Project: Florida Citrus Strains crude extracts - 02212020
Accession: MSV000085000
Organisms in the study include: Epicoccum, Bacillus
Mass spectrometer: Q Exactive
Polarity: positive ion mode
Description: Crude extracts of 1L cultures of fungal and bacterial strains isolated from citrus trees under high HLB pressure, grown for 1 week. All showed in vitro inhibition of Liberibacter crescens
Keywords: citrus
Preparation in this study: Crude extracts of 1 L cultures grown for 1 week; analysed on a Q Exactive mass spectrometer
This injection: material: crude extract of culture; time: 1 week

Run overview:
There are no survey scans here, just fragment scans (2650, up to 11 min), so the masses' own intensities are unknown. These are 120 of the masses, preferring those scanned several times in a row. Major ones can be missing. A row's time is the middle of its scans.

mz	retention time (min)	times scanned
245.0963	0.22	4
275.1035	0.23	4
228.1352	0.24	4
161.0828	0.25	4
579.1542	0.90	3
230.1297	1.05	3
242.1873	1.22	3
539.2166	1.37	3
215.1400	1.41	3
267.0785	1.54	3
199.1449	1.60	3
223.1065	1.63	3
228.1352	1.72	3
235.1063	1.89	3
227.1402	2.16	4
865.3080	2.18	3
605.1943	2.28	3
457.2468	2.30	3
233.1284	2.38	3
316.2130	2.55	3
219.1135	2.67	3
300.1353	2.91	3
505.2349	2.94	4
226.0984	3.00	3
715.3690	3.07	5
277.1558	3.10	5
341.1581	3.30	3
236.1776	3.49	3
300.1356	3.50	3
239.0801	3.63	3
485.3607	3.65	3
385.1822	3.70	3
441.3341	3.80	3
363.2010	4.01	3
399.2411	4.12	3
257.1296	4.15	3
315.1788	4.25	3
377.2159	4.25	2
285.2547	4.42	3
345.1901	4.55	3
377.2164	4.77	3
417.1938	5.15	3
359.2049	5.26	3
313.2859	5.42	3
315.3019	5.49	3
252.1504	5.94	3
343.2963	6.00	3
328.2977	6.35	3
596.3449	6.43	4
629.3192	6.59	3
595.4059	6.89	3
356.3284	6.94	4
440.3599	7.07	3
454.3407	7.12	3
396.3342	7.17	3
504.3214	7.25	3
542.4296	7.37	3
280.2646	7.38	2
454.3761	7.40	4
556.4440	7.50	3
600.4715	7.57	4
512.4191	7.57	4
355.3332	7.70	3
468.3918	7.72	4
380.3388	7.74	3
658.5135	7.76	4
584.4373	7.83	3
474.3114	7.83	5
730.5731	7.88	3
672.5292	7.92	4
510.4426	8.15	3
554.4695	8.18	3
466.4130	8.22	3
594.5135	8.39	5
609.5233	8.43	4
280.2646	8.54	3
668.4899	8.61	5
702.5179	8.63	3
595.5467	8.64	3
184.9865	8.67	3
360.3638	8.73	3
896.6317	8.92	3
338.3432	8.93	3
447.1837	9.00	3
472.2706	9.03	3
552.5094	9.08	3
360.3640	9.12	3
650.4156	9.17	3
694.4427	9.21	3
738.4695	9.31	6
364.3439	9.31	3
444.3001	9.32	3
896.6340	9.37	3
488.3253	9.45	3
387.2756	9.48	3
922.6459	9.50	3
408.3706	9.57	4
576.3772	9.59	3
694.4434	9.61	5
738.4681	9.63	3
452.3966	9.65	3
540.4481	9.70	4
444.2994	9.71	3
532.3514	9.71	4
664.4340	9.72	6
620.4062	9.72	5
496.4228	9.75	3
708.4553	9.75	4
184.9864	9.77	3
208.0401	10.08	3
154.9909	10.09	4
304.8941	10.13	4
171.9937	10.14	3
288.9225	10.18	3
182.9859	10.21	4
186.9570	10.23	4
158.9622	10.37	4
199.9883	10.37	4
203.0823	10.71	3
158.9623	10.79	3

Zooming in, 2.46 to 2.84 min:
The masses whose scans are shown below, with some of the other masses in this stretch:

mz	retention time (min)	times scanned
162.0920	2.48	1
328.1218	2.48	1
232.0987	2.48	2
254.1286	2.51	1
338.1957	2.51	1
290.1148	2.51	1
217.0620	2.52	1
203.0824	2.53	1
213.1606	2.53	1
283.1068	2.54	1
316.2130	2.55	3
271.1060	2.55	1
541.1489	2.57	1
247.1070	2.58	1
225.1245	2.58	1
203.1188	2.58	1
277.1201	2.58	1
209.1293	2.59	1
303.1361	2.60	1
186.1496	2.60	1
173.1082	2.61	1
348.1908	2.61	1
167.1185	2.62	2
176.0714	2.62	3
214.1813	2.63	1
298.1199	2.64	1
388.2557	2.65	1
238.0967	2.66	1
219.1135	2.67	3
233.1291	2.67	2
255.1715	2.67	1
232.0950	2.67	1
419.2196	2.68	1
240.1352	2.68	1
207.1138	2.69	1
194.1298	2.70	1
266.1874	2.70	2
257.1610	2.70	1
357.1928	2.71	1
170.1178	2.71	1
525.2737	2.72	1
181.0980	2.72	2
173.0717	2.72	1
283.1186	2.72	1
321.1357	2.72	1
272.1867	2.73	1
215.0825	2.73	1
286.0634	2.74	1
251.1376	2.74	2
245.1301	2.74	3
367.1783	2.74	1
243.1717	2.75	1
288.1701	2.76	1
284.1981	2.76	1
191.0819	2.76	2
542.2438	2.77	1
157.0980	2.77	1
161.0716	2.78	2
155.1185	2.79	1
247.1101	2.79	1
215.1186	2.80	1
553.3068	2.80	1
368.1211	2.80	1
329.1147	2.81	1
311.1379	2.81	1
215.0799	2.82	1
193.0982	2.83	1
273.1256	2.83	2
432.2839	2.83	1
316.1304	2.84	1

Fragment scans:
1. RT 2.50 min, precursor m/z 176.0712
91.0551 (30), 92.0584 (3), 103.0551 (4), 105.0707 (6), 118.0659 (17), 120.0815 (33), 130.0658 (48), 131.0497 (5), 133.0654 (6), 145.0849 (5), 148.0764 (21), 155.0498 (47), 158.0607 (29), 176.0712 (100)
Likely formula C10H9NO2 ([M+H]+, ion C10H10NO2+).
Fragment ions: 176.0712: precursor | 158.0607: C10H8NO+ | 148.0764: C9H10NO+ | 133.0654: C9H9O+ | 131.0497: C9H7O+ | 130.0658: C9H8N+ | 120.0815: C8H10N+ | 118.0659: C8H8N+ | 105.0707: C8H9+ | 103.0551: C8H7+ | 91.0551: C7H7+

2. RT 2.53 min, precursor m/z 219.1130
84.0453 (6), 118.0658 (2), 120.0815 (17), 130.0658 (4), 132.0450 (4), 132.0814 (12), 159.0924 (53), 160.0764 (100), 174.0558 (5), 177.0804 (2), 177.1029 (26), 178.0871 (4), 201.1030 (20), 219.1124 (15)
Likely formula C12H14N2O2 ([M+H]+, ion C12H15N2O2+). Likely class: Indoles and derivatives.
Fragment ions: 219.1124: precursor | 201.1030: C12H13N2O+ | 177.1029: C10H13N2O+ | 174.0558: C10H8NO2+ | 160.0764: C10H10NO+ | 159.0924: C10H11N2+ | 132.0814: C9H10N+ | 132.0450: C8H6NO+ | 120.0815: C8H10N+ | 84.0453: C4H6NO+
Structure candidates for C12H14N2O2 [M+H]+, most likely first: N-Acetylserotonin, CC(=O)NCCc1c[nH]c2ccc(O)cc12, p=0.11 | 3a-acetoxyl-1,2,3,3a,8,8a-hexahydropyrrolo-[2,3-b]indol, CC(=O)OC12CCNC1Nc1ccccc12, p=0.03 | none of these, p=0.86

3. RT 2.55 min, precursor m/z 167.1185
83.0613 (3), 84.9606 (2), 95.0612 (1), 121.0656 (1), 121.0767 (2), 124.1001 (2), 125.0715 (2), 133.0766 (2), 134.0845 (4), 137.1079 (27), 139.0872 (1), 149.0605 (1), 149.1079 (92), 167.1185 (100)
Composition C9H15N2O+; not identified further.
Fragment ions: 167.1185: precursor | 149.1079: C9H13N2+ | 137.1079: C8H13N2+

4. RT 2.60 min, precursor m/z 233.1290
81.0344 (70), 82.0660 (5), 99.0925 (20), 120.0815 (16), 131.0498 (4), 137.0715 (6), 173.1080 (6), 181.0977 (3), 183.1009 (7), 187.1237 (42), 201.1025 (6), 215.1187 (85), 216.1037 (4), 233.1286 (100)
Likely formula C13H16N2O2 ([M+H]+, ion C13H17N2O2+).
Fragment ions: 233.1286: precursor | 216.1037: C13H14NO2+ | 215.1187: C13H15N2O+ | 201.1025: C12H13N2O+ | 187.1237: C12H15N2+ | 181.0977: C9H13N2O2+ | 173.1080: C11H13N2+ | 137.0715: C7H9N2O+ | 131.0498: C9H7O+ | 120.0815: C8H10N+ | 99.0925: C5H11N2+ | 82.0660: C5H8N+ | 81.0344: C5H5O+

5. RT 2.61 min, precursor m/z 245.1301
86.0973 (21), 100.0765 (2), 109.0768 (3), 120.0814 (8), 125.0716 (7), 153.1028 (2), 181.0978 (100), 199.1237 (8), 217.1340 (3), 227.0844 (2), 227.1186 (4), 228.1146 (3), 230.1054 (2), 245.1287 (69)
Likely cyclo(L-Phe-D-Pro), O=C1NC(Cc2ccccc2)C(=O)N2CCCC12 or a close isomer (C14H16N2O2, [M+H]+). Likely class: Carboxylic acids and derivatives.
Fragment ions: 245.1287: precursor | 199.1237: C13H15N2+ | 181.0978: C9H13N2O2+ | 125.0716: C6H9N2O+ | 120.0814: C8H10N+ | 86.0973: C5H12N+
Structure candidates, most likely first: cyclo(L-Phe-D-Pro), O=C1NC(Cc2ccccc2)C(=O)N2CCCC12 as [M+H]+, p=0.42 | Prolylyphenylalanine, O=C(O)C(Cc1ccccc1)NC(=O)C1CCCN1 as [M+H-H2O]+, p=0.03 | none of these, p=0.55

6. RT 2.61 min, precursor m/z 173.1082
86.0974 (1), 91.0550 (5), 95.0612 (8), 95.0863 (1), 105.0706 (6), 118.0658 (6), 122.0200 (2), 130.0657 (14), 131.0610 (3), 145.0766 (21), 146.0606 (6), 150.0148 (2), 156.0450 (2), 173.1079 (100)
Tentative composition C11H13N2+.
Fragment ions: 173.1079: precursor | 145.0766: C9H9N2+ | 131.0610: C8H7N2+ | 130.0657: C9H8N+ | 118.0658: C8H8N+ | 105.0706: C8H9+ | 95.0612: C5H7N2+ | 91.0550: C7H7+

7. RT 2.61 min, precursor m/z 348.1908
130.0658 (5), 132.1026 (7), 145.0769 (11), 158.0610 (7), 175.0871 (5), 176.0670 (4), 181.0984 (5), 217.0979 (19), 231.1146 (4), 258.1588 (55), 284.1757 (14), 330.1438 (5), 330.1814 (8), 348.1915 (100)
Neutral losses: H2O to 330.1814, CH2O2 + H2O to 284.1757. Small ions: 145.0769 C9H9N2+, 132.1026 C6H14NO2+, 130.0658 C9H8N+. No confident formula. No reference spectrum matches.

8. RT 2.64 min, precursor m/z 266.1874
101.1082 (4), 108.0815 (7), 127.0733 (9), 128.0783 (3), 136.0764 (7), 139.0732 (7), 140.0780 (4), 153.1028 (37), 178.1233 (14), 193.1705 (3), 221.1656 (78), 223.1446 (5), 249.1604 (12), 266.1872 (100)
Tentative composition C14H24N3O2+.
Fragment ions: 266.1872: precursor | 249.1604: C14H21N2O2+ | 223.1446: C12H19N2O2+ | 221.1656: C13H21N2O+ | 178.1233: C11H16NO+ | 153.1028: C8H13N2O+ | 136.0764: C8H10NO+ | 108.0815: C7H10N+ | 101.1082: C5H13N2+

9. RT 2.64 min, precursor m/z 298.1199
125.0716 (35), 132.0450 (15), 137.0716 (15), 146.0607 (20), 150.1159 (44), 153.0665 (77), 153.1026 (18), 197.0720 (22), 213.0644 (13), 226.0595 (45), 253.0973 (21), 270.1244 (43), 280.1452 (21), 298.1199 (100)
Likely formula C16H15N3O3 ([M+H]+, ion C16H16N3O3+).
Fragment ions: 298.1199: precursor | 270.1244: C15H16N3O2+ | 197.0720: C12H9N2O+ | 153.0665: C7H9N2O2+ | 146.0607: C9H8NO+ | 137.0716: C7H9N2O+ | 132.0450: C8H6NO+ | 125.0716: C6H9N2O+

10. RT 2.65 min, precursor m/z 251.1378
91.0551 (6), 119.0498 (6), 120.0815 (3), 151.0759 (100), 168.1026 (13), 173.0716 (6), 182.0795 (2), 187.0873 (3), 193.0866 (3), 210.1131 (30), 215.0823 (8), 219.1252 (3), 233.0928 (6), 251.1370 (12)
Tentative composition C11H20N2NaO3+. A better scan would help confirm this.
Fragment ions: 251.1370: precursor | 210.1131: C11H16NO3+ | 168.1026: C9H14NO2+ | 151.0759: C9H11O2+ | 119.0498: C8H7O+ | 91.0551: C7H7+

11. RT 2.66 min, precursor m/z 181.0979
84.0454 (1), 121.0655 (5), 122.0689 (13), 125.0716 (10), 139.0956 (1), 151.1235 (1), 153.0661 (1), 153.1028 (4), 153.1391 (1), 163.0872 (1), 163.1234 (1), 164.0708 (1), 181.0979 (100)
Composition C9H13N2O2+; not identified further. Possibly formed in the source.
Fragment ions: 181.0979: precursor | 164.0708: C9H10NO2+ | 163.0872: C9H11N2O+ | 153.1028: C8H13N2O+ | 153.0661: C7H9N2O2+ | 125.0716: C6H9N2O+ | 121.0655: C8H9O+ | 84.0454: C4H6NO+

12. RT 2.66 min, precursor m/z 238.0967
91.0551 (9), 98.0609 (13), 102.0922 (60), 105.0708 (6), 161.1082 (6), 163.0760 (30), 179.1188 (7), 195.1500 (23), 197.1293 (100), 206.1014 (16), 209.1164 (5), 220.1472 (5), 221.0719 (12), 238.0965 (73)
Small ions: 161.1082 C10H13N2+, 105.0708 C8H9+, 102.0922 C5H12NO+, 98.0609 C5H8NO+, 91.0551 C7H7+. No confident formula. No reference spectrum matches.

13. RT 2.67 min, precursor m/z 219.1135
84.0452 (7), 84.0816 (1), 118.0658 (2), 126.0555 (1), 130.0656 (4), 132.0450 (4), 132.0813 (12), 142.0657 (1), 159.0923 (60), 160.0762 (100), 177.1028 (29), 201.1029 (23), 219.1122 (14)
Likely formula C12H14N2O2 ([M+H]+, ion C12H15N2O2+). Likely class: Indoles and derivatives.
Fragment ions: 219.1122: precursor | 201.1029: C12H13N2O+ | 177.1028: C10H13N2O+ | 160.0762: C10H10NO+ | 159.0923: C10H11N2+ | 132.0813: C9H10N+ | 84.0452: C4H6NO+
Structure candidates for C12H14N2O2 [M+H]+, most likely first: N-Acetylserotonin, CC(=O)NCCc1c[nH]c2ccc(O)cc12, p=0.11 | 3a-acetoxyl-1,2,3,3a,8,8a-hexahydropyrrolo-[2,3-b]indol, CC(=O)OC12CCNC1Nc1ccccc12, p=0.03 | none of these, p=0.86

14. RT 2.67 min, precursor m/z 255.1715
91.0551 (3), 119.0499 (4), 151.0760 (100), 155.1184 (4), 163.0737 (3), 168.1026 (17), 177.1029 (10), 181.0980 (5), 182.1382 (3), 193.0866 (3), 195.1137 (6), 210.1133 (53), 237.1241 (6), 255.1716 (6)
Likely formula C13H19NO3 ([M+NH4]+, ion C13H23N2O3+).
Fragment ions: 255.1716: precursor | 210.1133: C11H16NO3+ | 195.1137: C10H15N2O2+ | 181.0980: C9H13N2O2+ | 177.1029: C10H13N2O+ | 168.1026: C9H14NO2+ | 155.1184: C8H15N2O+ | 151.0760: C9H11O2+
Structure candidates for C13H19NO3 [M+NH4]+, most likely first: CCCC(=O)NCCc1ccc(O)c(OC)c1 (in silico), p=0.15 | COc1cc(CCNC(=O)C(C)C)ccc1O (in silico), p=0.06 | none of these, p=0.79

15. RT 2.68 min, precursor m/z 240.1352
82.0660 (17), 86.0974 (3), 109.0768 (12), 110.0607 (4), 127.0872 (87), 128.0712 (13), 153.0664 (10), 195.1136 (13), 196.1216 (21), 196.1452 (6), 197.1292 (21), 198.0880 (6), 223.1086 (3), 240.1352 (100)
Tentative composition C11H18N3O3+.
Fragment ions: 240.1352: precursor | 198.0880: C8H12N3O3+ | 197.1292: C10H17N2O2+ | 196.1452: C10H18N3O+ | 196.1216: C10H16N2O2+• | 195.1136: C10H15N2O2+ | 153.0664: C7H9N2O2+ | 128.0712: C6H10NO2+ | 127.0872: C6H11N2O+ | 110.0607: C6H8NO+ | 109.0768: C6H9N2+ | 82.0660: C5H8N+

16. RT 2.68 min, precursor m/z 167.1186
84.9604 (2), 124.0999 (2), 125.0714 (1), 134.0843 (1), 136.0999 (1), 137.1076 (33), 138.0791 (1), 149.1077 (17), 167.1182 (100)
Composition C9H15N2O+; not identified further.
Fragment ions: 167.1182: precursor | 149.1077: C9H13N2+ | 137.1076: C8H13N2+

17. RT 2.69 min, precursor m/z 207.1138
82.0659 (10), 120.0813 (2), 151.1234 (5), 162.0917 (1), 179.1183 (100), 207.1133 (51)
Composition C11H15N2O2+; not identified further.
Fragment ions: 207.1133: precursor | 179.1183: C10H15N2O+ | 151.1234: C9H15N2+ | 82.0659: C5H8N+
Structure candidates for C11H16N2O3 [M+H-H2O]+, most likely first: O=C(O)C1CCCN1C(=O)C1=NCCCC1 (in silico), p=0.13 | none of these, p=0.87

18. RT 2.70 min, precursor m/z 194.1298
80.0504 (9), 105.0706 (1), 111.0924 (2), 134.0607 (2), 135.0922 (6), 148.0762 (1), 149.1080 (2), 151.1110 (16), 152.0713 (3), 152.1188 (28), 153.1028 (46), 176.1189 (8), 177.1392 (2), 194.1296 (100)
Composition C10H16N3O+; not identified further.
Fragment ions: 194.1296: precursor | 176.1189: C10H14N3+ | 153.1028: C8H13N2O+ | 152.1188: C8H14N3+ | 151.1110: C8H13N3+• | 149.1080: C9H13N2+ | 135.0922: C8H11N2+ | 134.0607: C8H8NO+ | 80.0504: C5H6N+

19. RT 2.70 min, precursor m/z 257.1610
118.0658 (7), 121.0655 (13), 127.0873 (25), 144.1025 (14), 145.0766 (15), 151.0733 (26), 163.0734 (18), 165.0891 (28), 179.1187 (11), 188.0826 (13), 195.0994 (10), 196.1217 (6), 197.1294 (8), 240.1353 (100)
Neutral losses: NH3 to 240.1353. Candidate ion formulas, none certain: C11H21N4O3+ 0.84. If right, neutral C11H20N4O3, [M+H]+. Assuming C11H21N4O3+: assigned ions: 240.1353 C11H18N3O3+, 197.1294 C10H17N2O2+, 179.1187 C10H15N2O+, 145.0766 C9H9N2+, 144.1025 C7H14NO2+, 127.0873 C6H11N2O+, 121.0655 C8H9O+, 118.0658 C8H8N+. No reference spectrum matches.

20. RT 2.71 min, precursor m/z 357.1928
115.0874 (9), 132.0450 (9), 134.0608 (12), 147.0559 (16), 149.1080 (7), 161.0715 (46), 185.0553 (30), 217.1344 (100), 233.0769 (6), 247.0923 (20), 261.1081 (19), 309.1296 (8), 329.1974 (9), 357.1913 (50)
Small ions: 149.1080 C9H13N2+, 115.0874 C5H11N2O+. No confident formula. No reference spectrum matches.

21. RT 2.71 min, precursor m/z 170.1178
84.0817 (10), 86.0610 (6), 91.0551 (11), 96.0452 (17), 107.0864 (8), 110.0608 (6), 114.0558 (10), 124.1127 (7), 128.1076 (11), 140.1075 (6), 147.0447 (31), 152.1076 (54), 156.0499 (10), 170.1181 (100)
Tentative composition C9H16NO2+. A better scan would help confirm this.
Fragment ions: 170.1181: precursor | 152.1076: C9H14NO+ | 140.1075: C8H14NO+ | 128.1076: C7H14NO+ | 124.1127: C8H14N+ | 114.0558: C5H8NO2+ | 110.0608: C6H8NO+ | 107.0864: C8H11+ | 96.0452: C5H6NO+ | 91.0551: C7H7+ | 86.0610: C4H8NO+ | 84.0817: C5H10N+

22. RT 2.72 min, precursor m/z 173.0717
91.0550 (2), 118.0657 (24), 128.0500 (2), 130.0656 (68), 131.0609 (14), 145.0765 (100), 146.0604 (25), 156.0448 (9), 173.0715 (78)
Composition C10H9N2O+; not identified further.
Fragment ions: 173.0715: precursor | 156.0448: C10H6NO+ | 146.0604: C9H8NO+ | 145.0765: C9H9N2+ | 131.0609: C8H7N2+ | 130.0656: C9H8N+ | 118.0657: C8H8N+

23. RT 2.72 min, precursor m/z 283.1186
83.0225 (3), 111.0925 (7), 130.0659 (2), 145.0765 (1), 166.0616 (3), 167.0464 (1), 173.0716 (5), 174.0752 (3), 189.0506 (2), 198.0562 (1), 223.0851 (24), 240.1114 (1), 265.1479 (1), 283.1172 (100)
Small ions: 145.0765 C9H9N2+, 130.0659 C9H8N+, 111.0925 C6H11N2+. No confident formula. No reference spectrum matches.

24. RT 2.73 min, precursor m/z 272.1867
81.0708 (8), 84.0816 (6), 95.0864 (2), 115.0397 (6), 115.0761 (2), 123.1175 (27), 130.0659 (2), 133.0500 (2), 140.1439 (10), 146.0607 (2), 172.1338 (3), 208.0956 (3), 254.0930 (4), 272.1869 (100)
Likely formula C14H25NO4 ([M+H]+, ion C14H26NO4+).
Fragment ions: 272.1869: precursor | 172.1338: C9H18NO2+ | 146.0607: C9H8NO+ | 140.1439: C9H18N+ | 133.0500: C5H9O4+ | 130.0659: C9H8N+ | 123.1175: C9H15+ | 115.0761: C6H11O2+ | 115.0397: C5H7O3+ | 95.0864: C7H11+ | 84.0816: C5H10N+ | 81.0708: C6H9+
Structure candidates for C14H25NO4 [M+H]+, most likely first: COC(=O)CCC(=O)OC1CC(C)(C)NC(C)(C)C1, p=0.38 | CC1(C)CC(OC(=O)CCCC(=O)O)CC(C)(C)N1, p=0.37 | none of these, p=0.25

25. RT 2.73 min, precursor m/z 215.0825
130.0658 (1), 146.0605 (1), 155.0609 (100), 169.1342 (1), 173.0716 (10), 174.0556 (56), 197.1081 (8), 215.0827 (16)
Composition C12H11N2O2+; not identified further.
Fragment ions: 215.0827: precursor | 174.0556: C10H8NO2+ | 173.0716: C10H9N2O+ | 155.0609: C10H7N2+

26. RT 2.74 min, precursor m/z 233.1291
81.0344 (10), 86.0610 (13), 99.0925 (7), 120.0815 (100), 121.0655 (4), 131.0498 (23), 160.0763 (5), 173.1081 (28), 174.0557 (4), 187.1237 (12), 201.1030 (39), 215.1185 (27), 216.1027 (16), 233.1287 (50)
Composition C13H17N2O2+; not identified further.
Fragment ions: 233.1287: precursor | 216.1027: C13H14NO2+ | 215.1185: C13H15N2O+ | 201.1030: C12H13N2O+ | 187.1237: C12H15N2+ | 174.0557: C10H8NO2+ | 173.1081: C11H13N2+ | 160.0763: C10H10NO+ | 131.0498: C9H7O+ | 120.0815: C8H10N+ | 99.0925: C5H11N2+ | 86.0610: C4H8NO+ | 81.0344: C5H5O+

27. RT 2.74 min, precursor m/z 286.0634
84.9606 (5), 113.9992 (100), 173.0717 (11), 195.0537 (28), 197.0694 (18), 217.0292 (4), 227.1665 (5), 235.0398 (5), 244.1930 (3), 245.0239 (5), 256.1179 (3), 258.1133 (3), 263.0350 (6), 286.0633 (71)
Likely formula C12H13N3O2S ([M+Na]+, ion C12H13N3NaO2S+).
Fragment ions: 286.0633: precursor | 197.0694: C10H10N2NaO+ | 195.0537: C10H8N2NaO+ | 173.0717: C10H9N2O+ | 113.9992: C2H5NNaOS+

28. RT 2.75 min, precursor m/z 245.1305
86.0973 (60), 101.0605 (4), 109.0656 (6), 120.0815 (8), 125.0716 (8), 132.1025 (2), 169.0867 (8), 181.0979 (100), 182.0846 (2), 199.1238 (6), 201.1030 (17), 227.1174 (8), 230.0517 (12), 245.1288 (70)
Small ions: 125.0716 C6H9N2O+, 120.0815 C8H10N+, 109.0656 C7H9O+, 86.0973 C5H12N+. Commonly read as 86.0973 (leucine or isoleucine immonium), though other structures fit. No confident formula. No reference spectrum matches.

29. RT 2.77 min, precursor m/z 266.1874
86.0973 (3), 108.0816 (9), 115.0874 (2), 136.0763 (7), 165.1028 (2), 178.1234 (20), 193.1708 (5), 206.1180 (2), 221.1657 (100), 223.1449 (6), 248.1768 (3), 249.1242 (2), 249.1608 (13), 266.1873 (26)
Tentative composition C14H24N3O2+.
Fragment ions: 266.1873: precursor | 249.1608: C14H21N2O2+ | 223.1449: C12H19N2O2+ | 221.1657: C13H21N2O+ | 193.1708: C12H21N2+ | 178.1234: C11H16NO+ | 136.0763: C8H10NO+ | 108.0816: C7H10N+

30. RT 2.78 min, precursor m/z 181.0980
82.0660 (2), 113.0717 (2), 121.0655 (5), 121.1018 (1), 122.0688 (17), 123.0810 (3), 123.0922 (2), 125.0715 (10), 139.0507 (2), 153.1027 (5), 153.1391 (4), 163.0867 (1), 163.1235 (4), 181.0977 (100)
Composition C9H13N2O2+; not identified further.
Fragment ions: 181.0977: precursor | 163.0867: C9H11N2O+ | 153.1027: C8H13N2O+ | 139.0507: C6H7N2O2+ | 125.0715: C6H9N2O+ | 123.0922: C7H11N2+ | 123.0810: C8H11O+ | 121.0655: C8H9O+ | 113.0717: C5H9N2O+ | 82.0660: C5H8N+

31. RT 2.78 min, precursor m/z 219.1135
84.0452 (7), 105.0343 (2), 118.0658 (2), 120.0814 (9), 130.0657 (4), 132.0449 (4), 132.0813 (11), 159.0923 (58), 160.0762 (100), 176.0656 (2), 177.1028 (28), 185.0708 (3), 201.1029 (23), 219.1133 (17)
Likely formula C12H14N2O2 ([M+H]+, ion C12H15N2O2+). Likely class: Indoles and derivatives.
Fragment ions: 219.1133: precursor | 201.1029: C12H13N2O+ | 177.1028: C10H13N2O+ | 160.0762: C10H10NO+ | 159.0923: C10H11N2+ | 132.0813: C9H10N+ | 130.0657: C9H8N+ | 120.0814: C8H10N+ | 84.0452: C4H6NO+
Structure candidates for C12H14N2O2 [M+H]+, most likely first: N-Acetylserotonin, CC(=O)NCCc1c[nH]c2ccc(O)cc12, p=0.11 | 3a-acetoxyl-1,2,3,3a,8,8a-hexahydropyrrolo-[2,3-b]indol, CC(=O)OC12CCNC1Nc1ccccc12, p=0.03 | none of these, p=0.86

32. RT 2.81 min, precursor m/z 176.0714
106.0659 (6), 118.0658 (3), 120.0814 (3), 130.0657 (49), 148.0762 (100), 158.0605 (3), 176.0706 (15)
Composition C10H10NO2+; not identified further. A better scan would help confirm this.
Fragment ions: 176.0706: precursor | 148.0762: C9H10NO+ | 130.0657: C9H8N+ | 106.0659: C7H8N+

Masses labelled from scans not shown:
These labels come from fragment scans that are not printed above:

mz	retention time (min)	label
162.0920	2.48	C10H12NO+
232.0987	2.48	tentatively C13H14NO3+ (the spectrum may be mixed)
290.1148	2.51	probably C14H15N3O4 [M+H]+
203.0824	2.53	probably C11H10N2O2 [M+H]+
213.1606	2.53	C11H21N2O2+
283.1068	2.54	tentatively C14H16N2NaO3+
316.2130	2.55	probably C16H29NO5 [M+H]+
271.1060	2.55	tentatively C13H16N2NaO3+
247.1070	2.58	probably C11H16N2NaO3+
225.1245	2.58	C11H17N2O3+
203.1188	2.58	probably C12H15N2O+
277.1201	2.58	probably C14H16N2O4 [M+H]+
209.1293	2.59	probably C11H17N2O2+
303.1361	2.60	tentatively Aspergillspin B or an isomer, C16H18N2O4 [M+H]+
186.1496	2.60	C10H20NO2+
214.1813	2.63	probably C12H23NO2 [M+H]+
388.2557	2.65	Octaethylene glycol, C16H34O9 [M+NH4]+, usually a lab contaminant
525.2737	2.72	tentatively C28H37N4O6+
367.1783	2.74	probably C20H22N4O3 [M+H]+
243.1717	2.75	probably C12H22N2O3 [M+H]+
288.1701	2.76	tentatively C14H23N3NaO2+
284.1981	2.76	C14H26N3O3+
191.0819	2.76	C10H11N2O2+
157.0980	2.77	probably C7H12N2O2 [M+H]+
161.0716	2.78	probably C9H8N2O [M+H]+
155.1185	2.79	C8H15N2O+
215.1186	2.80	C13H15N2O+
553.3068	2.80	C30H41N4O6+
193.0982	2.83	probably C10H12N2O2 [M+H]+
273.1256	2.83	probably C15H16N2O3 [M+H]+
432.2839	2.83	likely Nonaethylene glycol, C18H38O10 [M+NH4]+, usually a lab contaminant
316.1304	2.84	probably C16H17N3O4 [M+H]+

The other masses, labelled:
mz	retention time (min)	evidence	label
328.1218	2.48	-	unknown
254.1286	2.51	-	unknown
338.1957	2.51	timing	probably [M+Na]+ of the molecule that gives 316.2130 (C16H29NO5)
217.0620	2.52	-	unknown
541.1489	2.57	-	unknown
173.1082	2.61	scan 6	tentatively C11H13N2+
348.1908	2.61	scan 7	unknown
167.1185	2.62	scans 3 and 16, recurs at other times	C9H15N2O+ (perhaps background, or a peak's tail)
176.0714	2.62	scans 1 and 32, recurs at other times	probably C10H9NO2 [M+H]+ (perhaps background, or a peak's tail)
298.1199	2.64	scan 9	probably C16H15N3O3 [M+H]+
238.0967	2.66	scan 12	unknown
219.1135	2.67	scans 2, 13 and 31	probably C12H14N2O2 [M+H]+
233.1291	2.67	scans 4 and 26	probably C13H16N2O2 [M+H]+
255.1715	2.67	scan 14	probably C13H19NO3 [M+NH4]+
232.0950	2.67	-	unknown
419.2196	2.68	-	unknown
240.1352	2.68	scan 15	tentatively C11H18N3O3+
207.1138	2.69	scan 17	C11H15N2O2+
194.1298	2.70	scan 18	C10H16N3O+
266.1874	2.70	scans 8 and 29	tentatively C14H24N3O2+
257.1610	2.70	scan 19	unknown
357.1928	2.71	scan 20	unknown
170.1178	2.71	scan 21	tentatively C9H16NO2+
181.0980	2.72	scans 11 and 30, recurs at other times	C9H13N2O2+ (perhaps background, or a peak's tail)
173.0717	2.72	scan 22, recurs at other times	C10H9N2O+ (perhaps background, or a peak's tail)
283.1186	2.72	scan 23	unknown
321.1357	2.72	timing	probably [2M+H]+ of the molecule that gives 161.0716 (C9H8N2O)
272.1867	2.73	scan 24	probably C14H25NO4 [M+H]+
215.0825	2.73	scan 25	C12H11N2O2+
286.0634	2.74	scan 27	probably C12H13N3O2S [M+Na]+
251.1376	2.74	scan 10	tentatively C11H20N2NaO3+
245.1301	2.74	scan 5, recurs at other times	likely cyclo(L-Phe-D-Pro) or an isomer, C14H16N2O2 [M+H]+ (perhaps background, or a peak's tail)
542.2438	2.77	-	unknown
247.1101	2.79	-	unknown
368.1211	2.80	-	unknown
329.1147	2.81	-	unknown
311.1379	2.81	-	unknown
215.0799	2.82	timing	probably [M+Na]+ of the molecule that gives 193.0982 (C10H12N2O2)

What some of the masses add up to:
- At 2.55 min, 2 masses probably come from one molecule, C16H29NO5: 316.2130 [M+H]+ and 338.1957 [M+Na]+.
- At 2.78 min, 2 masses probably come from one molecule, C9H8N2O: 161.0716 [M+H]+ and 321.1357 [2M+H]+.
- At 2.83 min, 2 masses probably come from one molecule, C10H12N2O2: 193.0982 [M+H]+ and 215.0799 [M+Na]+.